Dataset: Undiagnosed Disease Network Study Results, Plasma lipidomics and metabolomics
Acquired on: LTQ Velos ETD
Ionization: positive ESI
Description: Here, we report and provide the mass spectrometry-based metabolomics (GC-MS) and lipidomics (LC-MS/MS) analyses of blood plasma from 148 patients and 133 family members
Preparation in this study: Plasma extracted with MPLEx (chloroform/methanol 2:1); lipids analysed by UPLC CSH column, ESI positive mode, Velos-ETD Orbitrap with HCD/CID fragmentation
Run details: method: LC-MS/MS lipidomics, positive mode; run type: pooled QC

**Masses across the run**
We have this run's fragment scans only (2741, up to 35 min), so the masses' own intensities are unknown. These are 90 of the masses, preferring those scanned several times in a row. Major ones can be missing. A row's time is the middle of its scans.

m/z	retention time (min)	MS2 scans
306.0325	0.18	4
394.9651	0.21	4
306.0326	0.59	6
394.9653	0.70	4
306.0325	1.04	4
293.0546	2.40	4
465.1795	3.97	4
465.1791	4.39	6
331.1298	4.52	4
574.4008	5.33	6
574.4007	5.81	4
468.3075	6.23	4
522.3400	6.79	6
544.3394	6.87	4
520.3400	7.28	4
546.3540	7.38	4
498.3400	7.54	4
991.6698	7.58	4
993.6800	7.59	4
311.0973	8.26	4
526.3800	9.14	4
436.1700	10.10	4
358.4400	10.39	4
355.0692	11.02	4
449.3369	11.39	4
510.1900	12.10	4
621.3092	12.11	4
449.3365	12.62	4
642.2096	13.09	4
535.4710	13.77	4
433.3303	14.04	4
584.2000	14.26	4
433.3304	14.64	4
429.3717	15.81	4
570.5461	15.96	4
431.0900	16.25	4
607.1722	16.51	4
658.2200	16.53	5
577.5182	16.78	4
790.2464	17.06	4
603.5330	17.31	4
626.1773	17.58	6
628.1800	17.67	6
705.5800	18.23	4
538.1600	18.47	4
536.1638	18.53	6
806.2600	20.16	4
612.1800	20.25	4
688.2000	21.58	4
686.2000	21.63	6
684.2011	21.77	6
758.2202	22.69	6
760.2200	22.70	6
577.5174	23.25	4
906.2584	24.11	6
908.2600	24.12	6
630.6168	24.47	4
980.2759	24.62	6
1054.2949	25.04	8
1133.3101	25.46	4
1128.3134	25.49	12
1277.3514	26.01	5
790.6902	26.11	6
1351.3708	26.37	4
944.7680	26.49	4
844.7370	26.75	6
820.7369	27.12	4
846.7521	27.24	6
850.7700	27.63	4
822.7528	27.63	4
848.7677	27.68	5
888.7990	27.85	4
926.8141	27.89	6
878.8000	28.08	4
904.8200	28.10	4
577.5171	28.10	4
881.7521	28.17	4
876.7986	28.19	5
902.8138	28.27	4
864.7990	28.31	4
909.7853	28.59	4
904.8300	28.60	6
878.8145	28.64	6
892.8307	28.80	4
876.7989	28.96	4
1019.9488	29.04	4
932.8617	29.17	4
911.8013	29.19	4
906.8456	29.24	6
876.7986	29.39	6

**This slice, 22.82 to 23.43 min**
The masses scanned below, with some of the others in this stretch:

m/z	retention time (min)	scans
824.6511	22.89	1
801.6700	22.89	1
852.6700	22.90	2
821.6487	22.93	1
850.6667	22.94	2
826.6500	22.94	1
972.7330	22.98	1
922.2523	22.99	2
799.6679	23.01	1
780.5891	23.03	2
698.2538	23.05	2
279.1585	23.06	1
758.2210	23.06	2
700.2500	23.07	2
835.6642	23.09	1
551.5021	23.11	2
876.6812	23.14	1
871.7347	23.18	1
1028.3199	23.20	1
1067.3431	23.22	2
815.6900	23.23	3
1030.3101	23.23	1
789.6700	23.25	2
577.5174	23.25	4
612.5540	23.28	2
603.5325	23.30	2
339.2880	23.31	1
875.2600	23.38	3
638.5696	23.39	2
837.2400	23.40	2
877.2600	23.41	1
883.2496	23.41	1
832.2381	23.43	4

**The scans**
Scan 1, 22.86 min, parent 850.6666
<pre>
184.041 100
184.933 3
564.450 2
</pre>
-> Best ion formula, uncertain: C50H93NO7P+.

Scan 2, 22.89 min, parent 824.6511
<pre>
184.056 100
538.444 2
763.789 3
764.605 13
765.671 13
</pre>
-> Best ion formula, uncertain: C48H91NO7P+. This scan alone may not settle the call.

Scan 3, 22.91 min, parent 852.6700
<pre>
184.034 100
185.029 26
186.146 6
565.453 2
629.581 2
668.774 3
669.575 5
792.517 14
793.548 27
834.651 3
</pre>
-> Best ion formula, uncertain: C50H93NO7P+. What was isolated is the M+2 isotope of that ion.

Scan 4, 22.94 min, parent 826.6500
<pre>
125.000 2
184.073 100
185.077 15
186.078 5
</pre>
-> Tentatively the lipid PC O-40:4 (C48H90NO7P, [M+H]+). What was isolated is the M+2 isotope of that ion. (p = 0.60)

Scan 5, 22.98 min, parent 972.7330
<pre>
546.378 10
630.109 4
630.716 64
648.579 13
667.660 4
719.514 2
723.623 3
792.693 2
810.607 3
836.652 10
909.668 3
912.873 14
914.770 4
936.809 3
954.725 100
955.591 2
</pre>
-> Probably Hex2Cer 42:2;O2, C54H101NO13, as [M+H]+. This scan alone may not settle the call. (p = 0.86).
Assigned peaks:
- 954.725 = C54H100NO12+ (loss of H2O)
- 667.660 = C43H87O4+
- 648.579 = C37H78NO7+

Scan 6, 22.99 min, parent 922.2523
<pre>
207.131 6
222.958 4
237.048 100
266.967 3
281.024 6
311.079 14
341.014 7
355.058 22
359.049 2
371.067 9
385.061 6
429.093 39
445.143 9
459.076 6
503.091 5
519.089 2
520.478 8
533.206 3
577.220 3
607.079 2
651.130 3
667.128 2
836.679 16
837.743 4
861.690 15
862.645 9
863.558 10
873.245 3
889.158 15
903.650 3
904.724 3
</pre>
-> Reads as siloxane background ion. This scan alone may not settle the call. (p = 0.93)

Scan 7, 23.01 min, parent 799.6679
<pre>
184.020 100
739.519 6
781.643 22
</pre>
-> Best ion formula, uncertain: C46H92N2O6P+. This scan alone may not settle the call.

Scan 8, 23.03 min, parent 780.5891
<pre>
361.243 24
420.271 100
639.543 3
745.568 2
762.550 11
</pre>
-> Composition C45H83NO7P+; not identified further. This scan alone may not settle the call.

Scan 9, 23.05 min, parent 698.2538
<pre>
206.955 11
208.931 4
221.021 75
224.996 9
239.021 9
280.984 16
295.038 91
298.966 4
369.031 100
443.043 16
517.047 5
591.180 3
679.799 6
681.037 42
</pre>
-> Reads as siloxane background ion. This scan alone may not settle the call. (p = 0.93)

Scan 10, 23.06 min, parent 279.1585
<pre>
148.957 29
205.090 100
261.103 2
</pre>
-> Best ion formula, uncertain: C16H23O4+. Much of the strong signal is not assigned to this ion.

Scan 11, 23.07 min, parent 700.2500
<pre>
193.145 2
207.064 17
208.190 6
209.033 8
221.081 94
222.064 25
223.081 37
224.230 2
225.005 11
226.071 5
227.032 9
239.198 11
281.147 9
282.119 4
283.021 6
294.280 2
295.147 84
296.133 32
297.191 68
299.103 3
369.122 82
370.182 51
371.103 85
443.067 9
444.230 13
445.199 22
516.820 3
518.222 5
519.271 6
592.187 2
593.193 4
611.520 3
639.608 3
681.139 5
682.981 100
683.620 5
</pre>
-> Reads as siloxane background ion. This scan alone may not settle the call. (p = 0.93)

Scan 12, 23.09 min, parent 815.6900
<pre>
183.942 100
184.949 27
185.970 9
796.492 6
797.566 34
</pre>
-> Best ion formula, uncertain: C47H94N2O6P+. What was isolated is the M+2 isotope of that ion.

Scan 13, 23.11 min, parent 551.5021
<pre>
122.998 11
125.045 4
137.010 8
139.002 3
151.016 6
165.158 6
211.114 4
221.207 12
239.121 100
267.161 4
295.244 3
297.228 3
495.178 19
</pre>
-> Composition C35H67O4+; not identified further. This scan alone may not settle the call. Much of the strong signal is not assigned to this ion.

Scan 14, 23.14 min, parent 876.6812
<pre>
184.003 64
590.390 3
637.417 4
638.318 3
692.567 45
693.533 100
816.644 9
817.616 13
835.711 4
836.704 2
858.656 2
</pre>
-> Best ion formula, uncertain: C52H95NO7P+. This scan alone may not settle the call.

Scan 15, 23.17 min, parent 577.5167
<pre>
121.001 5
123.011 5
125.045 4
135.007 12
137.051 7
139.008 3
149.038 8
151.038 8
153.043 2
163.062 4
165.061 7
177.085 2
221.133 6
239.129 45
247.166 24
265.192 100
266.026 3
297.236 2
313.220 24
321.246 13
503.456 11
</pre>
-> Composition C37H69O4+; not identified further. This scan alone may not settle the call. Much of the strong signal is not assigned to this ion.

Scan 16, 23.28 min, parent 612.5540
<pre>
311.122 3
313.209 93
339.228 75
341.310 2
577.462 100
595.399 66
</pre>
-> Composition C37H74NO5+; not identified further. This scan alone may not settle the call. Much of the strong signal is not assigned to this ion.

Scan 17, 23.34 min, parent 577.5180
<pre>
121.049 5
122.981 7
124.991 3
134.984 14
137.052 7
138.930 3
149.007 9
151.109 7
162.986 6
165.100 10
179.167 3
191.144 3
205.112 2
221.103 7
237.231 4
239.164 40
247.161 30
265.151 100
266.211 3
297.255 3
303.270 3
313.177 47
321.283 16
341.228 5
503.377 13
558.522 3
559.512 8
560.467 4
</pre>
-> Composition C37H69O4+; not identified further. This scan alone may not settle the call. Much of the strong signal is not assigned to this ion.

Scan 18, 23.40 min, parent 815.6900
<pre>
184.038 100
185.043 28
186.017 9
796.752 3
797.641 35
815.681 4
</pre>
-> Best ion formula, uncertain: C47H94N2O6P+. What was isolated is the M+2 isotope of that ion. (p = 0.51)

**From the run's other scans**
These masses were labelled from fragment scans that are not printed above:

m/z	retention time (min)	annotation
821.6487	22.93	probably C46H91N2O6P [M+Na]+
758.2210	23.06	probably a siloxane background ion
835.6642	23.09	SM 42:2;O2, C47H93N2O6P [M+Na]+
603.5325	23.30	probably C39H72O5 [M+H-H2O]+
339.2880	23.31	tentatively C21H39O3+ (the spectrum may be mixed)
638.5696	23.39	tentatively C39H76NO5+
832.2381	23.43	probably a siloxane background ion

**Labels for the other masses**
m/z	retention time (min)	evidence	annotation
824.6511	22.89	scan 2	tentatively C48H91NO7P+
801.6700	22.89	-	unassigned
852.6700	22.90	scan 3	perhaps an isotope peak of C50H93NO7P+
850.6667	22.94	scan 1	tentatively C50H93NO7P+
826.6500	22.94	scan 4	perhaps an isotope peak of C48H91NO7P+
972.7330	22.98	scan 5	likely Hex2Cer 42:2;O2, C54H101NO13 [M+H]+
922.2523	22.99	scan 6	probably a siloxane background ion
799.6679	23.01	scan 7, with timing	probably [M+H]+ of the molecule that gives 821.6487 (C46H91N2O6P)
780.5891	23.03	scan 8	probably C45H83NO7P+
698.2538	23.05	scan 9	probably a siloxane background ion
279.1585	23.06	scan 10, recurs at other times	tentatively C16H23O4+ (the spectrum may be mixed) (perhaps background, or a peak's tail)
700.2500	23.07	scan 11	probably a siloxane background ion
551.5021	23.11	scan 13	probably C35H67O4+ (the spectrum may be mixed)
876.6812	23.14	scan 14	tentatively C52H95NO7P+
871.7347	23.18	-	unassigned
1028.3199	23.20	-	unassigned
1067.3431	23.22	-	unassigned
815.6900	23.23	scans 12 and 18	perhaps an isotope peak of C47H94N2O6P+
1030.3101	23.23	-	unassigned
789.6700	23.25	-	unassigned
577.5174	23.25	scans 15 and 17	probably C37H69O4+ (the spectrum may be mixed)
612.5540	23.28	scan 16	probably C37H74NO5+ (the spectrum may be mixed)
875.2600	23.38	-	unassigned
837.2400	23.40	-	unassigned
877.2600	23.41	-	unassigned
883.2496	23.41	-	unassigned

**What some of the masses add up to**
- At 22.93 min, 2 masses probably come from one molecule, C46H91N2O6P: 821.6487 [M+Na]+ and 799.6679 [M+H]+.